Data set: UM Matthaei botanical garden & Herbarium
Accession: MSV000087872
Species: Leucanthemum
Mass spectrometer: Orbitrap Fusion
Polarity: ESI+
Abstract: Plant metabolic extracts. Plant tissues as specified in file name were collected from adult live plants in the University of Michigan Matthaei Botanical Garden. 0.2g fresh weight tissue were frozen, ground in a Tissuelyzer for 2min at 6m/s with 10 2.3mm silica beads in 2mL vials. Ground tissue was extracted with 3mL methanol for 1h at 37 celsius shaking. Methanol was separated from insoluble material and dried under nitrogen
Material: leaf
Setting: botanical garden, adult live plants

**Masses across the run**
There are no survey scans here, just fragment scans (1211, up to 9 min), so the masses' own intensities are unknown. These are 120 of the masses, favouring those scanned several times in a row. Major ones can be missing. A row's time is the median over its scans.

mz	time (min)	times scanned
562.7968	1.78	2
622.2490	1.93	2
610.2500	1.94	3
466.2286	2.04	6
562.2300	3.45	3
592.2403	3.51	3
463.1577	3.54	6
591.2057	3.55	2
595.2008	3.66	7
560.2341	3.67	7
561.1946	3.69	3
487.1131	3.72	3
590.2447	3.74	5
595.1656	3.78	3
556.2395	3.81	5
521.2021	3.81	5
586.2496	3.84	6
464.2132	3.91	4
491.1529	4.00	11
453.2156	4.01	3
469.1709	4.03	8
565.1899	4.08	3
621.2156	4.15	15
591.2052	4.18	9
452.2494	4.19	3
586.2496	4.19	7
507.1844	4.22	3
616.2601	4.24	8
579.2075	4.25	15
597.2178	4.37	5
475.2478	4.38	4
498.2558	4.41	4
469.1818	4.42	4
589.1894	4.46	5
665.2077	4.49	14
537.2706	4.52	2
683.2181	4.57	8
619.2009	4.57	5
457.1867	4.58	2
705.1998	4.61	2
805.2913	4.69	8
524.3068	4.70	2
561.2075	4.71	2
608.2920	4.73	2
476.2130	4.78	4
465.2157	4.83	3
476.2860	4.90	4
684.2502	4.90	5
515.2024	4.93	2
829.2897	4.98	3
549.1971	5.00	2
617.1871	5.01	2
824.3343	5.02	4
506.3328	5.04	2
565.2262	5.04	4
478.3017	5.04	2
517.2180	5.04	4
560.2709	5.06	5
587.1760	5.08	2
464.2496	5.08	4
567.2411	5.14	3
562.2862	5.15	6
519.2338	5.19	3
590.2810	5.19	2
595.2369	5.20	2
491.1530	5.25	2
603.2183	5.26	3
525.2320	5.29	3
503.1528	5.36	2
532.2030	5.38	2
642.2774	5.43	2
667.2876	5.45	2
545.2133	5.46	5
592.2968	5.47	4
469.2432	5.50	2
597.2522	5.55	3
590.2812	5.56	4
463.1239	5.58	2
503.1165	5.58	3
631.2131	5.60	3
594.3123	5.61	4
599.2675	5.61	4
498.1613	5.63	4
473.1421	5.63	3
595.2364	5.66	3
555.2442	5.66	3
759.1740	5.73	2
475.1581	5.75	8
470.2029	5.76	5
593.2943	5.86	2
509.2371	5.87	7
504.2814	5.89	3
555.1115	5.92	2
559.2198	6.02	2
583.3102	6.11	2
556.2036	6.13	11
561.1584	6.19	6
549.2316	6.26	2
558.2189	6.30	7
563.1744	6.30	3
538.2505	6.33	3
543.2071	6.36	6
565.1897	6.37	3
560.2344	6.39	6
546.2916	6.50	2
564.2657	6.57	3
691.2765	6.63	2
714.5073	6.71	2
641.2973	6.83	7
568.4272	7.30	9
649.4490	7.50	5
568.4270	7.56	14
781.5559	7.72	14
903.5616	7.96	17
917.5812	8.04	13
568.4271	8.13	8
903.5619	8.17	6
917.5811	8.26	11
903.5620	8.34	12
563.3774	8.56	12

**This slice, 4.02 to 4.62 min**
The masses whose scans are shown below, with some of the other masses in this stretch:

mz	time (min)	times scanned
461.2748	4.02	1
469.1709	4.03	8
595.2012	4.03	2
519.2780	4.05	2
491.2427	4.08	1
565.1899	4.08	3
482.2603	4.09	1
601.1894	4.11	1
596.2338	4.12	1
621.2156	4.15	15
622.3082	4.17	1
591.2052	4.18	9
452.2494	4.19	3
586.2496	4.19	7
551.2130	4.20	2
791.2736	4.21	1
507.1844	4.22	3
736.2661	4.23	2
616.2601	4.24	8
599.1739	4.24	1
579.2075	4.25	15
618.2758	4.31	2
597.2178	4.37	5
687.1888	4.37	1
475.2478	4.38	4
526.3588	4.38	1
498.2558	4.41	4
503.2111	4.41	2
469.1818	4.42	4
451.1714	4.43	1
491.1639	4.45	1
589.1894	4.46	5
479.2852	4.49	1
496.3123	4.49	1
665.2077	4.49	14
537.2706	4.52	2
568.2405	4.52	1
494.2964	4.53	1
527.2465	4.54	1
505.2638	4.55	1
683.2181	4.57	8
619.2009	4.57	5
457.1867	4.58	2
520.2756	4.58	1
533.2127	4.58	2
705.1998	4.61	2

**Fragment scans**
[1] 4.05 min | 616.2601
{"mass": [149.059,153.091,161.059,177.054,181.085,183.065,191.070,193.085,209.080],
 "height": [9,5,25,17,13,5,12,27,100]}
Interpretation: Tentatively COc1cc(C=CCO)cc(OC)c1OC(CO)C(O)c1cc(OC)c(OC2OC(CO)C(O)C(O)C2O)c(OC)c1 or a related isomer (C28H38O14, [M+NH4]+). Estimated probability 0.52. Class: Lignan glycosides.
Fragment ions: 209.080 = C11H13O4+ | 193.085 = C11H13O3+ | 191.070 = C11H11O3+ | 183.065 = C9H11O4+ | 181.085 = C10H13O3+ | 177.054 = C10H9O3+ | 161.059 = C10H9O2+ | 153.091 = C9H13O2+ | 149.059 = C9H9O2+
Structure candidates for C28H38O14 [M+NH4]+, most likely first: COc1cc(C=CCO)cc(OC)c1OC(CO)C(O)c1cc(OC)c(OC2OC(CO)C(O)C(O)C2O)c(OC)c1, p=0.11 | COc1cc(C(O)C(COC2OC(CO)C(O)C(O)C2O)Oc2c(OC)cc(C=CCO)cc2OC)cc(OC)c1O, p=0.09 | COc1cc(C(O)C(CO)Oc2c(OC)cc(C=CCOC3OC(CO)C(O)C(O)C3O)cc2OC)cc(OC)c1O, p=0.04 | COc1cc(C(O)C(COC2C(O)OC(CO)C(O)C2O)Oc2c(OC)cc(C=CCO)cc2OC)cc(OC)c1O, p=0.03 | not listed, p=0.73

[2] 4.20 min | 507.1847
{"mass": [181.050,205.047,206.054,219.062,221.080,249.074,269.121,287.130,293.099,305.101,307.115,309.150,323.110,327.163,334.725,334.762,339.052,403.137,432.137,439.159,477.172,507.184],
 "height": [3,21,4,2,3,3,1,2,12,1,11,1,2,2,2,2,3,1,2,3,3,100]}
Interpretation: C23H32NaO11+; most likely C23H32O11 as [M+Na]+. No structure assigned. A better scan would help confirm this. Estimated probability 0.88.
Fragment ions: 507.184 = precursor | 477.172 = C22H30NaO10+ | 403.137 = C19H24NaO8+ | 323.110 = C14H20NaO7+ | 309.150 = C20H21O3+ | 307.115 = C14H20NaO6+ | 293.099 = C13H18NaO6+ | 249.074 = C11H14NaO5+ | 221.080 = C12H13O4+ | 219.062 = C10H12NaO4+ | 206.054 = C9H11NaO4+• | 205.047 = C9H10NaO4+ | 181.050 = C9H9O4+

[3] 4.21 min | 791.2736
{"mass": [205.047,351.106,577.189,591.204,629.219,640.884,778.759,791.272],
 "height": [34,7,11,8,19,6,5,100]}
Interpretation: Ion formula probably C36H48NaO18+. Estimated probability 0.85.
Fragment ions: 791.272 = precursor | 629.219 = C30H38NaO13+ | 591.204 = C27H36NaO13+ | 577.189 = C26H34NaO13+ | 351.106 = C15H20NaO8+ | 205.047 = C9H10NaO4+

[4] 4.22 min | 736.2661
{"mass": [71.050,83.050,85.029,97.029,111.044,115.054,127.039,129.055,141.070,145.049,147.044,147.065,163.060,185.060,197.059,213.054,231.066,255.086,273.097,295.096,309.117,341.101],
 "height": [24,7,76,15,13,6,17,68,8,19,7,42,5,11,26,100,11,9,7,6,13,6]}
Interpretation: C31H46NO19+; most likely C31H42O19 as [M+NH4]+. No structure assigned. Estimated probability 0.83.
Fragment ions: 341.101 = C19H17O6+ | 309.117 = C22H15NO+• | 295.096 = C18H15O4+ | 273.097 = C12H17O7+ | 255.086 = C12H15O6+ | 231.066 = C13H11O4+ | 213.054 = C13H9O3+ | 197.059 = C13H9O2+ | 185.060 = C12H9O2+ | 163.060 = C6H11O5+ | 147.065 = C6H11O4+ | 147.044 = C9H7O2+ | 145.049 = C6H9O4+ | 141.070 = C11H9+ | 129.055 = C6H9O3+ | 127.039 = C6H7O3+ | 115.054 = C9H7+ | 111.044 = C6H7O2+ | 97.029 = C5H5O2+ | 85.029 = C4H5O2+ | 83.050 = C5H7O+ | 71.050 = C4H7O+

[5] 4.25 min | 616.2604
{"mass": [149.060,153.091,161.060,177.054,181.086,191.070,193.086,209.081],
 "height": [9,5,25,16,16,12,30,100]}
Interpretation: Tentatively COc1cc(C=CCO)cc(OC)c1OC(CO)C(O)c1cc(OC)c(OC2OC(CO)C(O)C(O)C2O)c(OC)c1 or a related isomer (C28H38O14, [M+NH4]+). Estimated probability 0.52. Class: Lignan glycosides.
Fragment ions: 209.081 = C11H13O4+ | 193.086 = C11H13O3+ | 191.070 = C11H11O3+ | 181.086 = C10H13O3+ | 177.054 = C10H9O3+ | 161.060 = C10H9O2+ | 153.091 = C9H13O2+ | 149.060 = C9H9O2+
Structure candidates for C28H38O14 [M+NH4]+, most likely first: COc1cc(C=CCO)cc(OC)c1OC(CO)C(O)c1cc(OC)c(OC2OC(CO)C(O)C(O)C2O)c(OC)c1, p=0.11 | COc1cc(C(O)C(COC2OC(CO)C(O)C(O)C2O)Oc2c(OC)cc(C=CCO)cc2OC)cc(OC)c1O, p=0.09 | COc1cc(C(O)C(CO)Oc2c(OC)cc(C=CCOC3OC(CO)C(O)C(O)C3O)cc2OC)cc(OC)c1O, p=0.04 | COc1cc(C(O)C(COC2C(O)OC(CO)C(O)C2O)Oc2c(OC)cc(C=CCO)cc2OC)cc(OC)c1O, p=0.03 | not listed, p=0.73

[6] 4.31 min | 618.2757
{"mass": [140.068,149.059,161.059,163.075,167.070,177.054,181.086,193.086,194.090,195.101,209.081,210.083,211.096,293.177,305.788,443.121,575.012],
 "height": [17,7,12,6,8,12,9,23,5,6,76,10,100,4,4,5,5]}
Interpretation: C28H44NO14+; most likely C28H40O14 as [M+NH4]+. No structure assigned. Estimated probability 0.97. Class: Lignan glycosides.
Fragment ions: 211.096 = C11H15O4+ | 209.081 = C11H13O4+ | 195.101 = C11H15O3+ | 193.086 = C11H13O3+ | 181.086 = C10H13O3+ | 177.054 = C10H9O3+ | 167.070 = C9H11O3+ | 163.075 = C10H11O2+ | 161.059 = C10H9O2+ | 149.059 = C9H9O2+
Structure candidates for C28H40O14 [M+NH4]+, most likely first: COc1cc(C(OC2OC(CO)C(O)C(O)C2O)C(CO)Oc2c(OC)cc(CCCO)cc2OC)cc(OC)c1O (in silico), p=0.06 | COc1cc(CCCO)cc(OC)c1OC(CO)C(O)c1cc(OC)c(OC2OC(CO)C(O)C(O)C2O)c(OC)c1 (in silico), p=0.04 | COc1cc(C(O)C(COC2OC(CO)C(O)C(O)C2O)Oc2c(OC)cc(CCCO)cc2OC)cc(OC)c1O (in silico), p=0.03 | not listed, p=0.87

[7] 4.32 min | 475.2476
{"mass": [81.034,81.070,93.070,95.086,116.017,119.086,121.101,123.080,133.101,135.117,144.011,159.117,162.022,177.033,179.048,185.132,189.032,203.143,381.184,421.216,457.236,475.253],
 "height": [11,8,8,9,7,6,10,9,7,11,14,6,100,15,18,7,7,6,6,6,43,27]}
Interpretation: Ion formula probably C22H39N2O7S+. Estimated probability 0.79.
Fragment ions: 475.253 = precursor | 457.236 = C22H37N2O6S+ | 421.216 = C22H33N2O4S+ | 381.184 = C19H29N2O4S+ | 203.143 = C14H19O+ | 189.032 = C6H9N2O3S+ | 185.132 = C14H17+ | 179.048 = C5H11N2O3S+ | 177.033 = C5H9N2O3S+ | 162.022 = C5H8NO3S+ | 159.117 = C12H15+ | 144.011 = C5H6NO2S+ | 135.117 = C10H15+ | 133.101 = C10H13+ | 123.080 = C8H11O+ | 121.101 = C9H13+ | 119.086 = C9H11+ | 116.017 = C4H6NOS+ | 95.086 = C7H11+ | 93.070 = C7H9+ | 81.070 = C6H9+ | 81.034 = C5H5O+

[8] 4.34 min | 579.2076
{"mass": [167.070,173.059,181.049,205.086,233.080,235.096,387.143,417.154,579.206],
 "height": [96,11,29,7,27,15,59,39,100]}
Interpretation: The ion is C28H35O13+. Estimated probability 1.00. Class: Lignan glycosides.
Fragment ions: 579.206 = precursor | 417.154 = C22H25O8+ | 387.143 = C21H23O7+ | 235.096 = C13H15O4+ | 233.080 = C13H13O4+ | 205.086 = C12H13O3+ | 181.049 = C9H9O4+ | 173.059 = C11H9O2+ | 167.070 = C9H11O3+
Structure candidates for C28H36O14 [M+H-H2O]+, most likely first: COc1cc(C2OCC3(OC4OC(CO)C(O)C(O)C4O)C(c4cc(OC)c(O)c(OC)c4)OCC23)cc(OC)c1O, p=0.15 | not listed, p=0.85

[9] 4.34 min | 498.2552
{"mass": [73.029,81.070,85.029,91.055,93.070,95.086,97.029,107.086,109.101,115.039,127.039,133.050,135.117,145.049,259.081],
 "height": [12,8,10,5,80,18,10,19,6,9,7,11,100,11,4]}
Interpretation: C21H40NO12+; most likely C21H36O12 as [M+NH4]+. No structure assigned. Estimated probability 0.99.
Fragment ions: 259.081 = C11H15O7+ | 145.049 = C6H9O4+ | 135.117 = C10H15+ | 133.050 = C5H9O4+ | 127.039 = C6H7O3+ | 115.039 = C5H7O3+ | 109.101 = C8H13+ | 107.086 = C8H11+ | 97.029 = C5H5O2+ | 95.086 = C7H11+ | 93.070 = C7H9+ | 91.055 = C7H7+ | 85.029 = C4H5O2+ | 81.070 = C6H9+ | 73.029 = C3H5O2+

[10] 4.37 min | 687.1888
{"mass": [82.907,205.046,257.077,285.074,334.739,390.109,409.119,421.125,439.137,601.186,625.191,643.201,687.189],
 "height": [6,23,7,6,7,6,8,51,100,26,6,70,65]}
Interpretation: C31H36NaO16+; most likely C31H36O16 as [M+Na]+. No structure assigned. Estimated probability 0.94.
Fragment ions: 687.189 = precursor | 643.201 = C30H36NaO14+ | 625.191 = C30H34NaO13+ | 439.137 = C22H24NaO8+ | 421.125 = C22H22NaO7+ | 409.119 = C12H25O15+ | 285.074 = C14H14NaO5+ | 257.077 = C13H14NaO4+ | 205.046 = C9H10NaO4+

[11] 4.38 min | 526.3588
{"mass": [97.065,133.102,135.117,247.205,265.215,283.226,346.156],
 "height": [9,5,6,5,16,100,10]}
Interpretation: Ion formula probably C25H52NO10+. A better scan would help confirm this. Estimated probability 0.68.
Fragment ions: 283.226 = C17H31O3+ | 265.215 = C17H29O2+ | 247.205 = C17H27O+ | 135.117 = C10H15+ | 133.102 = C10H13+ | 97.065 = C6H9O+

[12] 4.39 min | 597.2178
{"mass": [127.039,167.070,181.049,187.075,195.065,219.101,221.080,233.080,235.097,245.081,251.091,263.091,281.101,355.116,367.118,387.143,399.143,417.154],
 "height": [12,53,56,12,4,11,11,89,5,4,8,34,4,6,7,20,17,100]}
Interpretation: Tentatively COc1cc(C(=O)C2COC(c3cc(OC)c(OC4OC(CO)C(O)C(O)C4O)c(OC)c3)C2CO)cc(OC)c1O or a related isomer (C28H36O14, [M+H]+). Estimated probability 0.52. Class: Lignan glycosides.
Fragment ions: 417.154 = C22H25O8+ | 399.143 = C22H23O7+ | 387.143 = C21H23O7+ | 355.116 = C20H19O6+ | 281.101 = C14H17O6+ | 263.091 = C14H15O5+ | 251.091 = C13H15O5+ | 245.081 = C14H13O4+ | 235.097 = C13H15O4+ | 233.080 = C13H13O4+ | 221.080 = C12H13O4+ | 219.101 = C13H15O3+ | 195.065 = C10H11O4+ | 187.075 = C12H11O2+ | 181.049 = C9H9O4+ | 167.070 = C9H11O3+ | 127.039 = C6H7O3+

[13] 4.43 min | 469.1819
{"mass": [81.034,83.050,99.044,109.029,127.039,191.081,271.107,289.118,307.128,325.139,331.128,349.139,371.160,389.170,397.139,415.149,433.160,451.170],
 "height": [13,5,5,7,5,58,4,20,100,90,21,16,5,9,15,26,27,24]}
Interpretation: Ion formula probably C21H29N2O10+. Estimated probability 0.85.
Fragment ions: 451.170 = C21H27N2O9+ | 433.160 = C21H25N2O8+ | 415.149 = C21H23N2O7+ | 397.139 = C21H21N2O6+ | 389.170 = C20H25N2O6+ | 371.160 = C20H23N2O5+ | 349.139 = C17H21N2O6+ | 331.128 = C17H19N2O5+ | 325.139 = C15H21N2O6+ | 307.128 = C15H19N2O5+ | 289.118 = C15H17N2O4+ | 271.107 = C15H15N2O3+ | 191.081 = C10H11N2O2+ | 127.039 = C6H7O3+ | 109.029 = C6H5O2+ | 99.044 = C5H7O2+ | 83.050 = C5H7O+ | 81.034 = C5H5O+

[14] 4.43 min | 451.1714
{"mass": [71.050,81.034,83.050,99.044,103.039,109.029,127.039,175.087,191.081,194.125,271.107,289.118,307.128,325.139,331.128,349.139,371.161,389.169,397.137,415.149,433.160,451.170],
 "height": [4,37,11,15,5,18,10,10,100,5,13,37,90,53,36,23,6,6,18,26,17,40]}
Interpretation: Mass differences fit C6H10O5 to 289.118, C6H12O6 to 271.107. Formula candidates: C21H27N2O9+, score 0.67. Top candidate: [M+H]+ of C21H26N2O9. Under C21H27N2O9+: fragment formulas: 433.160 C21H25N2O8+, 415.149 C21H23N2O7+, 389.169 C20H25N2O6+, 371.161 C20H23N2O5+, 349.139 C17H21N2O6+, 331.128 C17H19N2O5+, 325.139 C15H21N2O6+, 307.128 C15H19N2O5+, 289.118 C15H17N2O4+, 271.107 C15H15N2O3+, 191.081 C10H11N2O2+, 175.087 C10H11N2O+, 127.039 C6H7O3+, 109.029 C6H5O2+, 103.039 C4H7O3+, 99.044 C5H7O2+, 83.050 C5H7O+, 81.034 C5H5O+, 71.050 C4H7O+. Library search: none.

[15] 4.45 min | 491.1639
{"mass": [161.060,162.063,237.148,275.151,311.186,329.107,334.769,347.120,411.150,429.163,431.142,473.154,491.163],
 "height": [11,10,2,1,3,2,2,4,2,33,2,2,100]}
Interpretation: Ion formula probably C21H28N2NaO10+. Another ion of the same compound would help confirm this. Estimated probability 0.83.
Fragment ions: 491.163 = precursor | 473.154 = C21H26N2NaO9+ | 431.142 = C19H24N2NaO8+ | 429.163 = C20H26N2NaO7+ | 347.120 = C15H20N2NaO6+ | 311.186 = C17H27O5+ | 275.151 = C17H20N2Na+ | 237.148 = C14H21O3+ | 161.060 = C10H9O2+

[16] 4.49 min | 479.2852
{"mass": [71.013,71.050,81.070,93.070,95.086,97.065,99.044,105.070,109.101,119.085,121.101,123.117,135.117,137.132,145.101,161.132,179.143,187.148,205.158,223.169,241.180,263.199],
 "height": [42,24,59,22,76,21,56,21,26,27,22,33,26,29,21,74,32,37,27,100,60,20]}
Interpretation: Ion formula probably C23H43O10+. Estimated probability 0.58.
Fragment ions: 241.180 = C14H25O3+ | 223.169 = C14H23O2+ | 205.158 = C14H21O+ | 187.148 = C14H19+ | 179.143 = C12H19O+ | 161.132 = C12H17+ | 145.101 = C11H13+ | 137.132 = C10H17+ | 135.117 = C10H15+ | 123.117 = C9H15+ | 121.101 = C9H13+ | 119.085 = C9H11+ | 109.101 = C8H13+ | 105.070 = C8H9+ | 99.044 = C5H7O2+ | 97.065 = C6H9O+ | 95.086 = C7H11+ | 93.070 = C7H9+ | 81.070 = C6H9+ | 71.050 = C4H7O+ | 71.013 = C3H3O2+
Structure candidates for C23H42O10 [M+H]+, most likely first: Climacomontanetate, CC(=O)OC(CC(O)C(C)(O)CCC=C(C)C)C(C)=CCOC(CO)C(O)C(O)C(O)CO, p=0.20 | CC(=O)OC(CC(O)C(C)(O)CCC=C(C)C)C(C)=CCOCC(O)C(O)C(O)C(O)CO, p=0.11 | not listed, p=0.69

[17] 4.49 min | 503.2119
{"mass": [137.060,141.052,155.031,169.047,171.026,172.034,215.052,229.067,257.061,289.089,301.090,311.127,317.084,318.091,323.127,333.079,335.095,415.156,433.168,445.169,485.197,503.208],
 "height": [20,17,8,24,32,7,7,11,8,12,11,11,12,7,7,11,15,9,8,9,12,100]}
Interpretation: Elutes with scan 9, and together they fit one molecule, C21H36O12, as [M+NH4]+ there and [M+Na]+ here. The ion is then C21H36NaO12+.
Fragment ions: 503.208 = precursor | 433.168 = C17H30NaO11+ | 415.156 = C17H28NaO10+ | 335.095 = C11H20NaO10+ | 333.079 = C11H18NaO10+ | 317.084 = C11H18NaO9+ | 301.090 = C11H18NaO8+ | 289.089 = C10H18NaO8+ | 229.067 = C8H14NaO6+ | 215.052 = C7H12NaO6+ | 171.026 = C5H8NaO5+ | 169.047 = C6H10NaO4+ | 155.031 = C5H8NaO4+ | 141.052 = C5H10NaO3+ | 137.060 = C8H9O2+

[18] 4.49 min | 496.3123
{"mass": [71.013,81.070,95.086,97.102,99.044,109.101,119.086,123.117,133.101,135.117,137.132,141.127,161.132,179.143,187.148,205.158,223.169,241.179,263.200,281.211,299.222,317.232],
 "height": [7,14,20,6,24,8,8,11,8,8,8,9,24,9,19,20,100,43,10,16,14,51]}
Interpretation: Ion formula probably C23H46NO10+. Another ion of the same compound would help confirm this. Estimated probability 0.58.
Fragment ions: 317.232 = C17H33O5+ | 299.222 = C17H31O4+ | 263.200 = C17H27O2+ | 241.179 = C14H25O3+ | 223.169 = C14H23O2+ | 205.158 = C14H21O+ | 187.148 = C14H19+ | 179.143 = C12H19O+ | 161.132 = C12H17+ | 141.127 = C9H17O+ | 137.132 = C10H17+ | 135.117 = C10H15+ | 133.101 = C10H13+ | 123.117 = C9H15+ | 119.086 = C9H11+ | 109.101 = C8H13+ | 99.044 = C5H7O2+ | 97.102 = C7H13+ | 95.086 = C7H11+ | 81.070 = C6H9+ | 71.013 = C3H3O2+

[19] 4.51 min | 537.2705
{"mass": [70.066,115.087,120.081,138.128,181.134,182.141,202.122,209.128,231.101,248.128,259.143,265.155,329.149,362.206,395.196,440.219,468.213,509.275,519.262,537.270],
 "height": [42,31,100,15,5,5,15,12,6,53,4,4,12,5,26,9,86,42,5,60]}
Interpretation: C29H37N4O6+; most likely C29H36N4O6 as [M+H]+. No structure assigned. Estimated probability 0.98. Class: Carboxylic acids and derivatives.
Fragment ions: 537.270 = precursor | 519.262 = C29H35N4O5+ | 509.275 = C28H37N4O5+ | 468.213 = C25H30N3O6+ | 440.219 = C24H30N3O5+ | 395.196 = C23H27N2O4+ | 362.206 = C19H28N3O4+ | 329.149 = C18H21N2O4+ | 265.155 = C14H21N2O3+ | 248.128 = C14H18NO3+ | 231.101 = C14H15O3+ | 209.128 = C11H17N2O2+ | 202.122 = C13H16NO+ | 181.134 = C10H17N2O+ | 138.128 = C9H16N+ | 120.081 = C8H10N+ | 115.087 = C5H11N2O+ | 70.066 = C4H8N+

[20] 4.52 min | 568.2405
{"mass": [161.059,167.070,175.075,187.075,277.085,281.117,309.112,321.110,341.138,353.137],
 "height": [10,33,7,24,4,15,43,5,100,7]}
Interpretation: C27H38NO12+; most likely C27H34O12 as [M+NH4]+. No structure assigned. Estimated probability 0.98. Class: 2-arylbenzofuran flavonoids.
Fragment ions: 341.138 = C20H21O5+ | 309.112 = C19H17O4+ | 281.117 = C18H17O3+ | 187.075 = C12H11O2+ | 175.075 = C11H11O2+ | 167.070 = C9H11O3+ | 161.059 = C10H9O2+
Structure candidates for C27H34O12 [M+NH4]+, most likely first: COc1cc(C2Oc3c(OC)cc(C=CCOC4OC(CO)C(O)C(O)C4O)cc3C2CO)cc(OC)c1O (in silico), p=0.13 | Scorzonoside, COc1cc(C2Oc3c(OC)cc(C=CCO)cc3C2CO)cc(OC)c1OC1OC(CO)C(O)C(O)C1O, p=0.07 | not listed, p=0.80

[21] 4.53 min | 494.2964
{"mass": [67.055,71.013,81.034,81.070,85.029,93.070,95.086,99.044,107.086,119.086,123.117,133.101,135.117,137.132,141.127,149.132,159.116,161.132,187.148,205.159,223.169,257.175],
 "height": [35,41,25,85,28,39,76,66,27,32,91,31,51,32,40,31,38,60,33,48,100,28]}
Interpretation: Formula candidates: C23H44NO10+, score 0.83. Top candidate: [M+NH4]+ of C23H40O10. Under C23H44NO10+: assigned product ions: 257.175 C14H25O4+, 223.169 C14H23O2+, 205.159 C14H21O+, 187.148 C14H19+, 161.132 C12H17+, 159.116 C12H15+, 149.132 C11H17+, 141.127 C9H17O+, 137.132 C10H17+, 135.117 C10H15+, 133.101 C10H13+, 123.117 C9H15+, 119.086 C9H11+, 107.086 C8H11+, 99.044 C5H7O2+, 95.086 C7H11+, 93.070 C7H9+, 85.029 C4H5O2+, 81.070 C6H9+, 81.034 C5H5O+, 71.013 C3H3O2+, 67.055 C5H7+. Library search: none.

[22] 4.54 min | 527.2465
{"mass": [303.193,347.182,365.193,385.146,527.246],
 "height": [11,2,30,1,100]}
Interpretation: C24H40NaO11+; most likely C24H40O11 as [M+Na]+. No structure assigned. Estimated probability 0.99.
Fragment ions: 527.246 = precursor | 385.146 = C16H26NaO9+ | 365.193 = C18H30NaO6+ | 347.182 = C18H28NaO5+ | 303.193 = C17H28NaO3+
Structure candidates for C24H40O11 [M+Na]+, most likely first: CC(=CC(=O)O)C=C(C)CC(C)CCCCC(O)C(CO)C(=O)OCC1OC(O)C(O)C(O)C1O, p=0.08 | CC(=CC(=O)O)C=C(C)CC(C)CCCCC(O)C(COC1OC(CO)C(O)C(O)C1O)C(=O)O (in silico), p=0.05 | not listed, p=0.87

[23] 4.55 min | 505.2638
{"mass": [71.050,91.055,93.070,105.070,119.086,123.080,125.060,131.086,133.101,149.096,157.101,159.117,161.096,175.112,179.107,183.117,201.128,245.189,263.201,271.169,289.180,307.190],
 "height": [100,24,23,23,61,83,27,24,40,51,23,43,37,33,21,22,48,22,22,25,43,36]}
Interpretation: Elutes with scan 22, and together they fit one molecule, C24H40O11, as [M+Na]+ there and [M+H]+ here. That would make the ion C24H41O11+.
Fragment ions: 307.190 = C18H27O4+ | 271.169 = C18H23O2+ | 263.201 = C17H27O2+ | 245.189 = C17H25O+ | 201.128 = C14H17O+ | 183.117 = C14H15+ | 179.107 = C11H15O2+ | 175.112 = C12H15O+ | 161.096 = C11H13O+ | 159.117 = C12H15+ | 157.101 = C12H13+ | 149.096 = C10H13O+ | 133.101 = C10H13+ | 131.086 = C10H11+ | 125.060 = C7H9O2+ | 123.080 = C8H11O+ | 119.086 = C9H11+ | 105.070 = C8H9+ | 93.070 = C7H9+ | 91.055 = C7H7+ | 71.050 = C4H7O+

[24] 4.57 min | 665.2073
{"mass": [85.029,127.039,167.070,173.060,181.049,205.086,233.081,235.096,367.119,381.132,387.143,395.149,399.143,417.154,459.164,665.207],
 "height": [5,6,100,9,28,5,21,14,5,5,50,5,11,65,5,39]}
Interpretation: C31H37O16+; most likely C31H36O16 as [M+H]+. No structure assigned. Estimated probability 0.71. Class: Lignan glycosides.
Fragment ions: 665.207 = precursor | 459.164 = C24H27O9+ | 417.154 = C22H25O8+ | 399.143 = C22H23O7+ | 395.149 = C23H23O6+ | 387.143 = C21H23O7+ | 381.132 = C22H21O6+ | 367.119 = C21H19O6+ | 235.096 = C13H15O4+ | 233.081 = C13H13O4+ | 205.086 = C12H13O3+ | 181.049 = C9H9O4+ | 173.060 = C11H9O2+ | 167.070 = C9H11O3+ | 127.039 = C6H7O3+ | 85.029 = C4H5O2+

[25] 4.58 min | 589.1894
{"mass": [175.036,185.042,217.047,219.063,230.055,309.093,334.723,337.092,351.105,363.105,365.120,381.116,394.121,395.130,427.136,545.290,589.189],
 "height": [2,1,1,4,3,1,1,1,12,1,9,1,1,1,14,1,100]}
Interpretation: C27H34NaO13+; most likely C27H34O13 as [M+Na]+. No structure assigned. Estimated probability 0.99. Class: Lignan glycosides.
Fragment ions: 589.189 = precursor | 427.136 = C21H24NaO8+ | 395.130 = C17H24NaO9+ | 381.116 = C16H22NaO9+ | 365.120 = C16H22NaO8+ | 363.105 = C16H20NaO8+ | 351.105 = C15H20NaO8+ | 337.092 = C16H17O8+ | 309.093 = C22H13O2+ | 230.055 = C11H11NaO4+• | 219.063 = C10H12NaO4+ | 217.047 = C10H10NaO4+ | 185.042 = C6H10NaO5+ | 175.036 = C8H8NaO3+

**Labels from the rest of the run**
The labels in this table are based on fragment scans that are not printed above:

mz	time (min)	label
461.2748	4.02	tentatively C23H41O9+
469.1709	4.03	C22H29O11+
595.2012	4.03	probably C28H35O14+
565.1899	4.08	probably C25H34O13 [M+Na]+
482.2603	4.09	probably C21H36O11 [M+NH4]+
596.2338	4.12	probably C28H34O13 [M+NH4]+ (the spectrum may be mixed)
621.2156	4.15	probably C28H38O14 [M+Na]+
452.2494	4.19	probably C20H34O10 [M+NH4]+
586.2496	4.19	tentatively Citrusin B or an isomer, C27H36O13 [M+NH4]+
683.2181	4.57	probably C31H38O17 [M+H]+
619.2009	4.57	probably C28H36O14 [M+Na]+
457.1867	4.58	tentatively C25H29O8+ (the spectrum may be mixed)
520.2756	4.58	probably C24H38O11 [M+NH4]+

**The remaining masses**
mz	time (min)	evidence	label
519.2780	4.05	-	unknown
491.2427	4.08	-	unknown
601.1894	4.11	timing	probably [M+Na]+ of the molecule that gives 596.2338 (C28H34O13)
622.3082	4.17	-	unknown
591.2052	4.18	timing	probably [M+Na]+ of the molecule that gives 586.2496 (tentatively Citrusin B or an isomer)
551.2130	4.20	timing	probably [M+H-H2O]+ of the molecule that gives 586.2496 (tentatively Citrusin B or an isomer)
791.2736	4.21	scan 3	tentatively C36H48NaO18+
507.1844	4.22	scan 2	probably C23H32O11 [M+Na]+
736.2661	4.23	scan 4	probably C31H42O19 [M+NH4]+
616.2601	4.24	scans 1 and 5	tentatively COc1cc(C=CCO)cc(OC)c1OC(CO)C(O)c1cc(OC)c(OC2OC(CO)C(O)C(O)C2O)c(OC)c1 or an isomer, C28H38O14 [M+NH4]+
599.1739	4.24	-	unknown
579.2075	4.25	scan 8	C28H35O13+
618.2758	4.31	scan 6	probably C28H40O14 [M+NH4]+
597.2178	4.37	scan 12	tentatively COc1cc(C(=O)C2COC(c3cc(OC)c(OC4OC(CO)C(O)C(O)C4O)c(OC)c3)C2CO)cc(OC)c1O or an isomer, C28H36O14 [M+H]+
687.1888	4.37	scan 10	probably C31H36O16 [M+Na]+
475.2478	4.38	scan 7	tentatively C22H39N2O7S+
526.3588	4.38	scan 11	tentatively C25H52NO10+
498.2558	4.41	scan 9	probably C21H36O12 [M+NH4]+
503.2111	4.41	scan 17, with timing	probably [M+Na]+ of the molecule that gives 498.2558 (C21H36O12)
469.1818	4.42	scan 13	tentatively C21H29N2O10+
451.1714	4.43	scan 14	unknown
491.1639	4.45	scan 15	tentatively C21H28N2NaO10+
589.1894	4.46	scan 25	probably C27H34O13 [M+Na]+
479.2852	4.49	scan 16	tentatively C23H43O10+
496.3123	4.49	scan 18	tentatively C23H46NO10+
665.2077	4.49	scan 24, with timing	probably [M+H-H2O]+ of the molecule that gives 683.2181 (C31H38O17)
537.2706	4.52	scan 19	probably C29H36N4O6 [M+H]+
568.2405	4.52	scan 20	probably C27H34O12 [M+NH4]+
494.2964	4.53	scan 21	unknown
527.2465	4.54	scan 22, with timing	probably [M+Na]+ of the molecule that gives 505.2638 (C24H40O11)
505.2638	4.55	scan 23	probably C24H40O11 [M+H]+
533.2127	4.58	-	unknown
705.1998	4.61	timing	probably [M+Na]+ of the molecule that gives 683.2181 (C31H38O17)

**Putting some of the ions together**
- At 4.12 min, 2 masses probably come from one molecule, C28H34O13: 596.2338 [M+NH4]+ and 601.1894 [M+Na]+.
- At 4.19 min, 3 masses probably come from one molecule, tentatively Citrusin B or an isomer (C27H36O13): 586.2496 [M+NH4]+, 591.2052 [M+Na]+ and 551.2130 [M+H-H2O]+.
- At 4.41 min, 2 masses probably come from one molecule, C21H36O12: 498.2558 [M+NH4]+ and 503.2111 [M+Na]+.
- At 4.55 min, 2 masses probably come from one molecule, C24H40O11: 505.2638 [M+H]+ and 527.2465 [M+Na]+.
- At 4.57 min, 3 masses probably come from one molecule, C31H38O17: 683.2181 [M+H]+, 705.1998 [M+Na]+ and 665.2077 [M+H-H2O]+.